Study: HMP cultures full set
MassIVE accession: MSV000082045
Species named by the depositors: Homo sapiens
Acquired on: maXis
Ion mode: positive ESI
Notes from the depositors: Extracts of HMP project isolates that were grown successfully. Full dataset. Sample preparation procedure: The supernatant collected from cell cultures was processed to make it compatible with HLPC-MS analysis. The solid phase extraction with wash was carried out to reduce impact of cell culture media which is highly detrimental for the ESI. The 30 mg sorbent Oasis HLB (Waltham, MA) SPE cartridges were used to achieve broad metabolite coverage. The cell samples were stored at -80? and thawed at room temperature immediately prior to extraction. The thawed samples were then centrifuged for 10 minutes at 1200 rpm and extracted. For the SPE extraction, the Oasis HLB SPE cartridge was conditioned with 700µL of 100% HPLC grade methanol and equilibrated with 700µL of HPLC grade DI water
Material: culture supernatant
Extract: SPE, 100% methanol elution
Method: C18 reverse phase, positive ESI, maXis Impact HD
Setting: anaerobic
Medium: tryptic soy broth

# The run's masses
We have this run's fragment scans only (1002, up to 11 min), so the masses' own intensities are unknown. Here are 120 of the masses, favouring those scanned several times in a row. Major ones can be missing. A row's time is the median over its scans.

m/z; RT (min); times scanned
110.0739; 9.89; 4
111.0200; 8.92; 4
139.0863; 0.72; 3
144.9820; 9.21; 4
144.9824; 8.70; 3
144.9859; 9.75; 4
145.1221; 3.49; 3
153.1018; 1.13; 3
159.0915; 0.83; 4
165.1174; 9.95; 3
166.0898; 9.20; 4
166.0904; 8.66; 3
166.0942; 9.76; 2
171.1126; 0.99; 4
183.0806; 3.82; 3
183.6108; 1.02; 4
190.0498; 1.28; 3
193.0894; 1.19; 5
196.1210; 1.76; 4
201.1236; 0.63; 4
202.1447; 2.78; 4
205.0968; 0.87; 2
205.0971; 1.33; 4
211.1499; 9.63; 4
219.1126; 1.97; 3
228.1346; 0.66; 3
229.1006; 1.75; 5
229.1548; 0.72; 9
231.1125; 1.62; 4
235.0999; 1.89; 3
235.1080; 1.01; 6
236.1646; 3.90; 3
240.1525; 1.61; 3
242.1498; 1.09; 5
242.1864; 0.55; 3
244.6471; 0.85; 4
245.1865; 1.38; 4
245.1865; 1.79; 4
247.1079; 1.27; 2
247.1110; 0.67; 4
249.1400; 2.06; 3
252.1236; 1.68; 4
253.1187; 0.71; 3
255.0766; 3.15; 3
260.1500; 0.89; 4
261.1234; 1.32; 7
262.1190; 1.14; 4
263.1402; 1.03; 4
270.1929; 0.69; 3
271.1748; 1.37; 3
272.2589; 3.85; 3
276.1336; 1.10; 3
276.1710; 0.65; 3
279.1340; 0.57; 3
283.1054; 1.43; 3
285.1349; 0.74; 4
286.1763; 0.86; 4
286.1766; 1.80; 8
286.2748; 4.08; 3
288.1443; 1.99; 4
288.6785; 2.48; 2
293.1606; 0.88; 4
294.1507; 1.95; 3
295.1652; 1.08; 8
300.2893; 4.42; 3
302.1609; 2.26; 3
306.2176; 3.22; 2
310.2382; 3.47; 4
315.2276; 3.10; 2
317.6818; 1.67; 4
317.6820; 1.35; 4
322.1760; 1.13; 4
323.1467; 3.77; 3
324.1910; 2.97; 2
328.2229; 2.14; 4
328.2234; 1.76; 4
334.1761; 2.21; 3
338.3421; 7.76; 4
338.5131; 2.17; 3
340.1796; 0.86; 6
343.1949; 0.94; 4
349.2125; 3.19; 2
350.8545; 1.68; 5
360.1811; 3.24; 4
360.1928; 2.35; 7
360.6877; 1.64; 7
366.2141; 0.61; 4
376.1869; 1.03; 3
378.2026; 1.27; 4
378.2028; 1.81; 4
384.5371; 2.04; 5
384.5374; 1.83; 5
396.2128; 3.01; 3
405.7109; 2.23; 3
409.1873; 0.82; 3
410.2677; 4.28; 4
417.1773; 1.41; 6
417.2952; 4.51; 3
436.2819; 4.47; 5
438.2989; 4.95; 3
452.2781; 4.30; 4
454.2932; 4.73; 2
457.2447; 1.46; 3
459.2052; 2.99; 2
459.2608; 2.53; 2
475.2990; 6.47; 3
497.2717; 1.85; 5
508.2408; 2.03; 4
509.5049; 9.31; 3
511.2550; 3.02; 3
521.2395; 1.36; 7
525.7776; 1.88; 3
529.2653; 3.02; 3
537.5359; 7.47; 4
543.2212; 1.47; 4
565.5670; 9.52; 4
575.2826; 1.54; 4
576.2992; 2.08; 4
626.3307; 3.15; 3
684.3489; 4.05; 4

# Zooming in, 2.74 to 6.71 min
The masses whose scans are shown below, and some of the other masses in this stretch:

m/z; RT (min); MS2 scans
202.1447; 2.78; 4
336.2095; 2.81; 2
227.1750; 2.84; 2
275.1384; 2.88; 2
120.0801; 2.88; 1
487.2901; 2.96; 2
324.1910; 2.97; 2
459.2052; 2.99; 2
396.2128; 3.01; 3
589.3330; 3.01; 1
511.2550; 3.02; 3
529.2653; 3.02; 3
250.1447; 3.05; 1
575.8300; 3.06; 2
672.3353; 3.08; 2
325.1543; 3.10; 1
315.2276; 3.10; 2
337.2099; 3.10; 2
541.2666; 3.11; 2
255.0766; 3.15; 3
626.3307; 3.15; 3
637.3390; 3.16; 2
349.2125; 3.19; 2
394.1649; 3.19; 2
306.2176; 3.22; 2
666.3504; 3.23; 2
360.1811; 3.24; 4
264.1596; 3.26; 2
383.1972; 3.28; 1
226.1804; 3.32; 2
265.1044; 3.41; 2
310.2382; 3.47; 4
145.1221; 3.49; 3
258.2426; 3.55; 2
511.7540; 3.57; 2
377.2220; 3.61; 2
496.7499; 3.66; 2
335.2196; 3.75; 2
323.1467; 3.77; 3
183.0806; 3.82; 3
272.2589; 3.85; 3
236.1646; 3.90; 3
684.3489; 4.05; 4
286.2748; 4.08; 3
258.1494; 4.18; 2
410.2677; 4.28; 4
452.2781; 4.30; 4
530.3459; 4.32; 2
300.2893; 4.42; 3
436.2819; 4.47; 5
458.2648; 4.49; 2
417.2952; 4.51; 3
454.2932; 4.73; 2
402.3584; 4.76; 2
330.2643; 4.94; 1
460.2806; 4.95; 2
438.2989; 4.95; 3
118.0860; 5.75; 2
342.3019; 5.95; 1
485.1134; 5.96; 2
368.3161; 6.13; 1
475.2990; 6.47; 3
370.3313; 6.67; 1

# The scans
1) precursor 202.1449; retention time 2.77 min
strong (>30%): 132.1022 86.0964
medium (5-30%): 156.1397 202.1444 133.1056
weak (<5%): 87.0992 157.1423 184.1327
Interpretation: Likely formula C10H19NO3 ([M+H]+, ion C10H20NO3+). (p = 0.98). Likely class: Carboxylic acids and derivatives.
Fragment ions:
m/z 86.0964 C5H12N+
m/z 132.1022 C6H14NO2+
m/z 202.1444 C10H20NO3+ (precursor)

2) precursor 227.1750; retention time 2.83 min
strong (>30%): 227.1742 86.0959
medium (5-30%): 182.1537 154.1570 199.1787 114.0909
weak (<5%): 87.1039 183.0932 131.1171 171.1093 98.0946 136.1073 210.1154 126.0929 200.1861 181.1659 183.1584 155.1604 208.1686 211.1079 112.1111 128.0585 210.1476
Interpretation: Likely formula C12H22N2O2 ([M+H]+, ion C12H23N2O2+). (p = 0.97). Likely class: Carboxylic acids and derivatives.
Fragment ions:
m/z 86.0959 C5H12N+
m/z 114.0909 C6H12NO+
m/z 182.1537 C11H20NO+
m/z 199.1787 C11H23N2O+
m/z 227.1742 C12H23N2O2+ (precursor)
Chance of each structure for C12H22N2O2 [M+H]+:
Cyclo(L-leucyl-leucyl), CC(C)CC1NC(=O)C(CC(C)C)NC1=O, p=51%
Cyclo-(Leu-Ile), CCC(C)C1N=C(O)C(CC(C)C)N=C1O, p=4%
other, p=45%

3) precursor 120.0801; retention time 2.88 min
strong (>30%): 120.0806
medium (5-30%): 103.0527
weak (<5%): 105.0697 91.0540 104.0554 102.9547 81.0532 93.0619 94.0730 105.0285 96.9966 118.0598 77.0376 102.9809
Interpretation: Composition C8H10N+; not identified further. (p = 0.98).
Fragment ions:
m/z 77.0376 C6H5+
m/z 91.0540 C7H7+
m/z 103.0527 C8H7+
m/z 120.0806 C8H10N+ (precursor)

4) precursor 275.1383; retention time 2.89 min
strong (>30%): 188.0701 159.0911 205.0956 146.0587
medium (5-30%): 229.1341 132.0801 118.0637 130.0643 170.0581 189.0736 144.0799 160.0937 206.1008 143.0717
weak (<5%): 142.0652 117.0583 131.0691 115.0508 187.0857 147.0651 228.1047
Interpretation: Likely formula C15H18N2O3 ([M+H]+, ion C15H19N2O3+). (p = 0.97). Likely class: Carboxylic acids and derivatives.
Fragment ions:
m/z 118.0637 C8H8N+
m/z 130.0643 C9H8N+
m/z 132.0801 C9H10N+
m/z 142.0652 C10H8N+
m/z 144.0799 C10H10N+
m/z 146.0587 C9H8NO+
m/z 159.0911 C10H11N2+
m/z 188.0701 C11H10NO2+
m/z 205.0956 C11H13N2O2+
m/z 229.1341 C14H17N2O+
Chance of each structure for C15H18N2O3 [M+H]+:
3-(1H-indol-3-yl)-2-(2-methylpropanamido)propanoic acid, CC(C)C(=O)NC(Cc1c[nH]c2ccccc12)C(=O)O, p=7%
C4:0 N-Acyl Tryptophan, CCCC(=O)NC(Cc1c[nH]c2ccccc12)C(=O)O (in silico), p=5%
other, p=88%

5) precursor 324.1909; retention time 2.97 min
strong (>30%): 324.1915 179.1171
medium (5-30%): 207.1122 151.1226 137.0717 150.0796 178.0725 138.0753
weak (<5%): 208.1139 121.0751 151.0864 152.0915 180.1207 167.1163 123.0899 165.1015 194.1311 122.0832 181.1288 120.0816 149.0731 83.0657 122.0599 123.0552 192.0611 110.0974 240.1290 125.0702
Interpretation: Likely formula C16H25N3O4 ([M+H]+, ion C16H26N3O4+). (p = 0.97). Likely class: Carboxylic acids and derivatives.
Fragment ions:
m/z 121.0751 C7H9N2+
m/z 137.0717 C7H9N2O+
m/z 151.0864 C8H11N2O+
m/z 151.1226 C9H15N2+
m/z 152.0915 C5H14NO4+
m/z 165.1015 C9H13N2O+
m/z 167.1163 C9H15N2O+
m/z 178.0725 C9H10N2O2+•
m/z 179.1171 C10H15N2O+
m/z 207.1122 C11H15N2O2+
m/z 324.1915 C16H26N3O4+ (precursor)

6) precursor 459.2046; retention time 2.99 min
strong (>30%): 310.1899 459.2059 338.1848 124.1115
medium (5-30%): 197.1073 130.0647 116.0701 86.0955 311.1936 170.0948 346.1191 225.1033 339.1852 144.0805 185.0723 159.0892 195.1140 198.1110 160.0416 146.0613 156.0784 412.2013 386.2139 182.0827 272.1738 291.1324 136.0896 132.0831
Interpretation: Small ions: 144.0805 C10H10N+, 130.0647 C9H8N+, 124.1115 C8H14N+, 116.0701 C5H10NO2+, 86.0955 C5H12N+.

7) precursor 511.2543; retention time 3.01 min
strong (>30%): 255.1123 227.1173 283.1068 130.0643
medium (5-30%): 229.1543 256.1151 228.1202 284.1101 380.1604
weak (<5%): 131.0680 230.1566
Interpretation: Likely formula C27H34N4O6 ([M+H]+, ion C27H35N4O6+). (p = 0.96).
Fragment ions:
m/z 130.0643 C9H8N+
m/z 227.1173 C14H15N2O+
m/z 229.1543 C11H21N2O3+
m/z 255.1123 C15H15N2O2+
m/z 283.1068 C16H15N2O3+

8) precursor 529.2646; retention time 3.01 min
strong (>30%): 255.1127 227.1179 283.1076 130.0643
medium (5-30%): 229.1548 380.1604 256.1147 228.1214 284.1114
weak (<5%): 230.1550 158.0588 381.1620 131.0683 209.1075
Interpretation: Composition C27H37N4O7+; not identified further. Another ion of the same compound would help confirm this. (p = 0.92).
Fragment ions:
m/z 130.0643 C9H8N+
m/z 227.1179 C14H15N2O+
m/z 229.1548 C11H21N2O3+
m/z 255.1127 C15H15N2O2+
m/z 283.1076 C16H15N2O3+

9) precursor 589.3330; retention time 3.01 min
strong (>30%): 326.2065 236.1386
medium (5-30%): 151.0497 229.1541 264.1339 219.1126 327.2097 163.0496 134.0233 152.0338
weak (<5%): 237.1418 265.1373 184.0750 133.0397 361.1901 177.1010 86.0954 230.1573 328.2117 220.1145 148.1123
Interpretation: Likely formula C29H44N6O7 ([M+H]+, ion C29H45N6O7+). (p = 0.94).
Fragment ions:
m/z 134.0233 C7H4NO2+
m/z 151.0497 C7H7N2O2+
m/z 152.0338 C7H6NO3+
m/z 163.0496 C8H7N2O2+
m/z 219.1126 C12H15N2O2+
m/z 229.1541 C11H21N2O3+
m/z 236.1386 C12H18N3O2+
m/z 264.1339 C13H18N3O3+
m/z 326.2065 C16H28N3O4+

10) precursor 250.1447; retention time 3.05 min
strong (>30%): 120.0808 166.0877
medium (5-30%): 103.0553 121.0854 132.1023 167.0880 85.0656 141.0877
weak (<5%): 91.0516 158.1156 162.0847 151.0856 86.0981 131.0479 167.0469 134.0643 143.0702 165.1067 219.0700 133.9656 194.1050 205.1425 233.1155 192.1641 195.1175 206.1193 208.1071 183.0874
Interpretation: Ion formula probably C14H20NO3+. A better scan would help confirm this. (p = 0.84).
Fragment ions:
m/z 85.0656 C5H9O+
m/z 120.0808 C8H10N+
m/z 131.0479 C9H7O+
m/z 132.1023 C6H14NO2+

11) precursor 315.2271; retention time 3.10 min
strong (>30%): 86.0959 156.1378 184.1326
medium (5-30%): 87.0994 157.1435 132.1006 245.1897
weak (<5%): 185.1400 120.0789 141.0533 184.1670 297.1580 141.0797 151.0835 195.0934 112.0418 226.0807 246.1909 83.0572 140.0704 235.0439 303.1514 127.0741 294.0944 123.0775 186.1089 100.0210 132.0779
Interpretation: Ion formula probably C16H31N2O4+. (p = 0.65). Likely class: Carboxylic acids and derivatives.
Fragment ions:
m/z 86.0959 C5H12N+
m/z 132.1006 C6H14NO2+
m/z 156.1378 C9H18NO+
m/z 184.1326 C10H18NO2+
Chance of each structure for C16H30N2O4 [M+H]+:
CCCC(=O)NC(CC(C)C)C(=O)NC(CC(C)C)C(=O)O, p=29%
CCCCCCC(=O)NC(C)C(=O)NC(CC(C)C)C(=O)O (in silico), p=3%
other, p=68%

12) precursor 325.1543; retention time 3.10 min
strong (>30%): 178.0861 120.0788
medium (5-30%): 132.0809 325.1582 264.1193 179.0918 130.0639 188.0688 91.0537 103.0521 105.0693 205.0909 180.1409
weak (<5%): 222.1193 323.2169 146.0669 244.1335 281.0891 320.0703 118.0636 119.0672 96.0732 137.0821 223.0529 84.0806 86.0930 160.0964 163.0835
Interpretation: Likely formula C19H20N2O3 ([M+H]+, ion C19H21N2O3+). (p = 0.98).
Fragment ions:
m/z 91.0537 C7H7+
m/z 105.0693 C8H9+
m/z 130.0639 C9H8N+
m/z 132.0809 C9H10N+
m/z 178.0861 C10H12NO2+
m/z 188.0688 C11H10NO2+
m/z 244.1335 C15H18NO2+

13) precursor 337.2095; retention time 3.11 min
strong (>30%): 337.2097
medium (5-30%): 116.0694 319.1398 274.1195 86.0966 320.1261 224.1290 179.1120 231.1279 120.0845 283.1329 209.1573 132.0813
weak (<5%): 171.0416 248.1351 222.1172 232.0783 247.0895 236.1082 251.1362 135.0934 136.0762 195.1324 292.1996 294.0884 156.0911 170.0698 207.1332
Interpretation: Ion formula probably C16H30N2NaO4+. Another ion of the same compound would help confirm this.

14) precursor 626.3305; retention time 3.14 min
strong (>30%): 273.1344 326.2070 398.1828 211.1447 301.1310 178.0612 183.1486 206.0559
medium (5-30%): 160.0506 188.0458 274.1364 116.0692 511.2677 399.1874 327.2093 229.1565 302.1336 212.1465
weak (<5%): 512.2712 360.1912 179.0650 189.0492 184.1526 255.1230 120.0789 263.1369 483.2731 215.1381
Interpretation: Likely formula C31H43N7O7 ([M+H]+, ion C31H44N7O7+). (p = 0.96). Likely class: Carboxylic acids and derivatives.
Fragment ions:
m/z 160.0506 C8H6N3O+
m/z 178.0612 C8H8N3O2+
m/z 183.1486 C10H19N2O+
m/z 188.0458 C9H6N3O2+
m/z 206.0559 C9H8N3O3+
m/z 211.1447 C11H19N2O2+
m/z 398.1828 C20H24N5O4+

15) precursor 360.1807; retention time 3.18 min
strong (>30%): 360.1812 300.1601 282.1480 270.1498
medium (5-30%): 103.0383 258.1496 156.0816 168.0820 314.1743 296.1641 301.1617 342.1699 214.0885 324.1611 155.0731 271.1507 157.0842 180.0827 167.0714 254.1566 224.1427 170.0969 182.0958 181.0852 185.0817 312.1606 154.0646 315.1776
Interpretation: Likely formula C20H25NO5 ([M+H]+, ion C20H26NO5+). (p = 0.96).
Fragment ions:
m/z 103.0383 C4H7O3+
m/z 154.0646 C11H8N+
m/z 155.0731 C11H9N+•
m/z 167.0714 C12H9N+•
m/z 170.0969 C12H12N+
m/z 181.0852 C10H13O3+
m/z 182.0958 C13H12N+
m/z 185.0817 C9H13O4+
m/z 224.1427 C16H18N+
m/z 258.1496 C16H20NO2+
m/z 270.1498 C17H20NO2+
m/z 282.1480 C18H20NO2+
m/z 296.1641 C19H22NO2+
m/z 300.1601 C18H22NO3+
m/z 312.1606 C19H22NO3+
m/z 314.1743 C19H24NO3+
m/z 342.1699 C20H24NO4+
m/z 360.1812 C20H26NO5+ (precursor)

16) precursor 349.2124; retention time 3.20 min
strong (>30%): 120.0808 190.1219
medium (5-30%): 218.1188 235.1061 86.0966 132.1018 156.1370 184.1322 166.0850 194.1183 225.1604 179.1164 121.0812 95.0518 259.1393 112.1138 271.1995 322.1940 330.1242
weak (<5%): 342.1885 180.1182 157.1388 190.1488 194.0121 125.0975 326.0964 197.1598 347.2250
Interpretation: Likely formula C19H28N2O4 ([M+H]+, ion C19H29N2O4+). (p = 0.93).
Fragment ions:
m/z 86.0966 C5H12N+
m/z 120.0808 C8H10N+
m/z 132.1018 C6H14NO2+
m/z 156.1370 C9H18NO+
m/z 166.0850 C9H12NO2+
m/z 179.1164 C10H15N2O+
m/z 184.1322 C10H18NO2+
m/z 190.1219 C12H16NO+
m/z 194.1183 C11H16NO2+
m/z 225.1604 C12H21N2O2+
m/z 235.1061 C12H15N2O3+

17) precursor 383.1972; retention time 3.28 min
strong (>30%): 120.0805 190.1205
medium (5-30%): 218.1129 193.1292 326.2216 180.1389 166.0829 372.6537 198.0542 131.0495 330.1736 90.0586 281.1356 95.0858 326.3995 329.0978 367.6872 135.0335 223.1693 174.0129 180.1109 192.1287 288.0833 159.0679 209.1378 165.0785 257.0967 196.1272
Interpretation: Likely formula C22H26N2O4 ([M+H]+, ion C22H27N2O4+). (p = 0.84).
Fragment ions:
m/z 95.0858 C7H11+
m/z 120.0805 C8H10N+
m/z 131.0495 C9H7O+
m/z 180.1389 C11H18NO+
m/z 198.0542 C12H8NO2+
m/z 223.1693 C14H23O2+
m/z 257.0967 C19H13O+
Chance of each structure for C22H26N2O4 [M+H]+:
CCCC(=O)NC(Cc1ccccc1)C(=O)NC(Cc1ccccc1)C(=O)O, p=6%
CC(C)C(=O)NC(Cc1ccccc1)C(=O)NC(Cc1ccccc1)C(=O)O (in silico), p=5%
CCCC(NC(=O)Cc1ccccc1)C(=O)NC(Cc1ccccc1)C(=O)O, p=5%
other, p=84%

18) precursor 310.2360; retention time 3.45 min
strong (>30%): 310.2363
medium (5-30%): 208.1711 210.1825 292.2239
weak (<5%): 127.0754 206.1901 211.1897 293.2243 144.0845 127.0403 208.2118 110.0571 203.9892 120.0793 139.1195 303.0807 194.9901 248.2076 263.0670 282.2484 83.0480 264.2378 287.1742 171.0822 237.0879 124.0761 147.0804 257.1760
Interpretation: Ion formula probably C18H32NO3+. A better scan would help confirm this.

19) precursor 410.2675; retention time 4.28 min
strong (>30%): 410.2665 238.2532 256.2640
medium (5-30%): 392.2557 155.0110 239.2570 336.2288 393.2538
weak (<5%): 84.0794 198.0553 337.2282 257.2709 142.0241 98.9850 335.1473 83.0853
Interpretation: Lipid LPE O-14:1 (C19H40NO6P, [M+H]+); chains and positions are not fixed. (p = 0.92).
Fragment ions:
m/z 84.0794 C5H10N+
m/z 155.0110 C3H8O5P+
m/z 238.2532 C16H32N+
m/z 256.2640 C16H34NO+
m/z 336.2288 C16H35NO4P+
m/z 392.2557 C19H39NO5P+
m/z 410.2665 C19H41NO6P+ (precursor)

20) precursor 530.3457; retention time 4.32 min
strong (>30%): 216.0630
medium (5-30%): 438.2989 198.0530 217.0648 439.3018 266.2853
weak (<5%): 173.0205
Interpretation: Ranked ion formulas (unconfirmed): C29H49NNaO6+, score 0.09.

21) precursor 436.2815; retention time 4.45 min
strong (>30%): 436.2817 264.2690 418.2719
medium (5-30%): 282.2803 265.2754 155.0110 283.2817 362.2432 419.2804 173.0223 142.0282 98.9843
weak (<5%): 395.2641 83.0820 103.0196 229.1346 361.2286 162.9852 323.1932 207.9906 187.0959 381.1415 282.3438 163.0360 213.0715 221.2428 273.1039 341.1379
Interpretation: Ion formula probably C21H43NO6P+. (p = 0.85).
Fragment ions:
m/z 98.9843 H4O4P+
m/z 155.0110 C3H8O5P+
m/z 264.2690 C18H34N+
m/z 282.2803 C18H36NO+
m/z 362.2432 C18H37NO4P+
m/z 418.2719 C21H41NO5P+
m/z 436.2817 C21H43NO6P+ (precursor)

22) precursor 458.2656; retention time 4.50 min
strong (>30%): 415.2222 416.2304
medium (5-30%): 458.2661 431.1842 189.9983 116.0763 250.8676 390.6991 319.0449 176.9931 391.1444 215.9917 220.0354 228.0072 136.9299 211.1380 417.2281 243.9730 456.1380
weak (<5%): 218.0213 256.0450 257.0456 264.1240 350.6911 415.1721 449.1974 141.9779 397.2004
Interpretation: A weak lead: LPE O-16:2, C21H42NO6P, [M+Na]+. Another ion of the same compound would help confirm this. (p = 0.65).
Fragment ions:
m/z 415.2222 C19H37NaO6P+
m/z 458.2661 C21H42NNaO6P+ (precursor)

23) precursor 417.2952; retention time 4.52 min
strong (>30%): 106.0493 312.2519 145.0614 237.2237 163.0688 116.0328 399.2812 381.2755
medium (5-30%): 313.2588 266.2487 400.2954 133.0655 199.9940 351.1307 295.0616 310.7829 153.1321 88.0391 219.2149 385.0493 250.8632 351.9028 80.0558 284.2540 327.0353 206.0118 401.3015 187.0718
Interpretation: Likely formula C21H40N2O6 ([M+H]+, ion C21H41N2O6+). (p = 0.93). Likely class: Carboxylic acids and derivatives.
Fragment ions:
m/z 88.0391 C3H6NO2+
m/z 106.0493 C3H8NO3+
m/z 116.0328 C4H6NO3+
m/z 133.0655 C9H9O+
m/z 145.0614 C5H9N2O3+
m/z 187.0718 C7H11N2O4+
m/z 266.2487 C17H32NO+
m/z 312.2519 C18H34NO3+
m/z 381.2755 C21H37N2O4+
m/z 399.2812 C21H39N2O5+
Chance of each structure for C21H40N2O6 [M+H]+:
CCCCCCCCCCCCCC(O)CC(=O)NCC(=O)NC(CO)C(=O)O (in silico), p=20%
CC(C)CCCCCCCCCCC(O)CC(=O)NCC(=O)NC(CO)C(=O)O (in silico), p=4%
other, p=76%

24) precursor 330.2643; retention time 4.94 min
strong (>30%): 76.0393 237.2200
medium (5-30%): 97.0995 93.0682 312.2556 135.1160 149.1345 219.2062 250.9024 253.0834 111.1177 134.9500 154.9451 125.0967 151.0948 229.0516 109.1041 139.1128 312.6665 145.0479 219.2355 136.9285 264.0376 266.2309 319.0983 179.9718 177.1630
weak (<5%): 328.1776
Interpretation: [M+H]+ of C18H35NO4; a weak lead is 3-hydroxyhexadecanoyl glycine, CCCCCCCCCCCCCC(O)CC(=O)NCC(=O)O or something close to it. (p = 0.58). Likely class: Carboxylic acids and derivatives.
Fragment ions:
m/z 76.0393 C2H6NO2+
m/z 111.1177 C8H15+
m/z 125.0967 C8H13O+
m/z 135.1160 C10H15+
m/z 145.0479 C6H9O4+
m/z 151.0948 C6H15O4+
m/z 177.1630 C13H21+
m/z 237.2200 C16H29O+
Chance of each structure for C18H35NO4 [M+H]+:
3-hydroxyhexadecanoyl glycine, CCCCCCCCCCCCCC(O)CC(=O)NCC(=O)O, p=31%
other, p=69%

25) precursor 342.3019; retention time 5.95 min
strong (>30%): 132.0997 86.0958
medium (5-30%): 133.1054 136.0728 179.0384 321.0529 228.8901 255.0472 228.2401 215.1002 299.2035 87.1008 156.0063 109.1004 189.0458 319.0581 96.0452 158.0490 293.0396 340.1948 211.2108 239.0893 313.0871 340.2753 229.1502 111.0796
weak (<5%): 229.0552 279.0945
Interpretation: Composition C20H40NO3+; not identified further. Much of the strong signal is not assigned to this ion.

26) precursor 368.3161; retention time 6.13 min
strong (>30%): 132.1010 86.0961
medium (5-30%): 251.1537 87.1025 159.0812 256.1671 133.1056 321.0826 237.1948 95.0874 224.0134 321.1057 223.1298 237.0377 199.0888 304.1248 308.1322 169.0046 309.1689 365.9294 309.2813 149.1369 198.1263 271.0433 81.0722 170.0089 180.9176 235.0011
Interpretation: Likely formula C22H41NO3 ([M+H]+, ion C22H42NO3+). (p = 0.84). Likely class: Carboxylic acids and derivatives.
Fragment ions:
m/z 86.0961 C5H12N+
m/z 132.1010 C6H14NO2+

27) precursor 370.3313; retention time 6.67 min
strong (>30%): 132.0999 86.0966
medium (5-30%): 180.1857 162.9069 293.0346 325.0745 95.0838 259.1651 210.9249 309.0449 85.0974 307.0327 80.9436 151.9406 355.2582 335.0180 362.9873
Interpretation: Composition C22H44NO3+; not identified further. Much of the strong signal is not assigned to this ion.

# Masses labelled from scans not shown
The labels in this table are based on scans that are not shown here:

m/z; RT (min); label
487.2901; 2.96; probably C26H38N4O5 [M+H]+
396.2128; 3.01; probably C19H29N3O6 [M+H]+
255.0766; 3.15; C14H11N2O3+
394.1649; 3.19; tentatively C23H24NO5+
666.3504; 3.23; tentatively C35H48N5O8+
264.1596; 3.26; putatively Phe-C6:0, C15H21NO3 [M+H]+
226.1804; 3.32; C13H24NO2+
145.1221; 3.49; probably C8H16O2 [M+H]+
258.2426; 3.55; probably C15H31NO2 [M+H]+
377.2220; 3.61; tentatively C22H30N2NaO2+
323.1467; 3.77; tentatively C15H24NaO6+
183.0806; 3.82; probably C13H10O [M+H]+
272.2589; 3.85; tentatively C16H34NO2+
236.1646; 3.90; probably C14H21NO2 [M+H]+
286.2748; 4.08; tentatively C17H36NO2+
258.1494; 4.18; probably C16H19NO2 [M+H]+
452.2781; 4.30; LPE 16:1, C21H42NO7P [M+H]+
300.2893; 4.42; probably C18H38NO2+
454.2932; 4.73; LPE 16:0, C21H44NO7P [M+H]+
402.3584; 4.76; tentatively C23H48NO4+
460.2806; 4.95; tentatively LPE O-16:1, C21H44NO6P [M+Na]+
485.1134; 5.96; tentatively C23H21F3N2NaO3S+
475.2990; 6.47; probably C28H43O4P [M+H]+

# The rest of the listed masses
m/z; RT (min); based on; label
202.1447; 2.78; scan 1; probably C10H19NO3 [M+H]+
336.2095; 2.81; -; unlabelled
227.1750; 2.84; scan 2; probably C12H22N2O2 [M+H]+
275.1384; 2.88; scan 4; probably C15H18N2O3 [M+H]+
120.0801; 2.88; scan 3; C8H10N+
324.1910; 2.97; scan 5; probably C16H25N3O4 [M+H]+
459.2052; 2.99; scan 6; unlabelled
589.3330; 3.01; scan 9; probably C29H44N6O7 [M+H]+
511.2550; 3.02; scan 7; probably C27H34N4O6 [M+H]+
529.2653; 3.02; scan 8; probably C27H37N4O7+
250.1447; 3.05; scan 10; tentatively C14H20NO3+
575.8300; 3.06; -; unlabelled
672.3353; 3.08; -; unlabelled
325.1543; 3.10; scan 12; probably C19H20N2O3 [M+H]+
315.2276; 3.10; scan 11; tentatively C16H31N2O4+
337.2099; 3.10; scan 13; tentatively C16H30N2NaO4+
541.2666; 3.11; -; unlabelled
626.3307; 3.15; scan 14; probably C31H43N7O7 [M+H]+
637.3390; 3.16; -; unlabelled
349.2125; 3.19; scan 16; probably C19H28N2O4 [M+H]+
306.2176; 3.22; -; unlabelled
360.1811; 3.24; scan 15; probably C20H25NO5 [M+H]+
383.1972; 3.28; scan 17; probably C22H26N2O4 [M+H]+
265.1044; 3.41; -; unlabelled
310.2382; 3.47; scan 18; tentatively C18H32NO3+
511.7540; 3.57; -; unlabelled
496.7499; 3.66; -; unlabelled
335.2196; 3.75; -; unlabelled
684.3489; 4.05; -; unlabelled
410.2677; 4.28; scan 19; LPE O-14:1, C19H40NO6P [M+H]+
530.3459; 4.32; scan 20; unlabelled
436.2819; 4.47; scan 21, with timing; probably [M+H]+ of the molecule that gives 458.2648 (tentatively LPE O-16:2)
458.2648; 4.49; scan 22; tentatively LPE O-16:2, C21H42NO6P [M+Na]+
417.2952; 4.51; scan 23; probably C21H40N2O6 [M+H]+
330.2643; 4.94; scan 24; tentatively 3-hydroxyhexadecanoyl glycine or an isomer, C18H35NO4 [M+H]+
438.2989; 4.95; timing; probably [M+H]+ of the molecule that gives 460.2806 (tentatively LPE O-16:1)
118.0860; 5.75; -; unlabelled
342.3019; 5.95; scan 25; probably C20H40NO3+ (the spectrum may be mixed)
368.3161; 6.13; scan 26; probably C22H41NO3 [M+H]+
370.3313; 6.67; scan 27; probably C22H44NO3+ (the spectrum may be mixed)

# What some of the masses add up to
- At 4.49 min, 2 masses probably come from one molecule, tentatively LPE O-16:2 (C21H42NO6P): 458.2648 [M+Na]+ and 436.2819 [M+H]+.
- At 4.95 min, 2 masses probably come from one molecule, tentatively LPE O-16:1 (C21H44NO6P): 460.2806 [M+Na]+ and 438.2989 [M+H]+.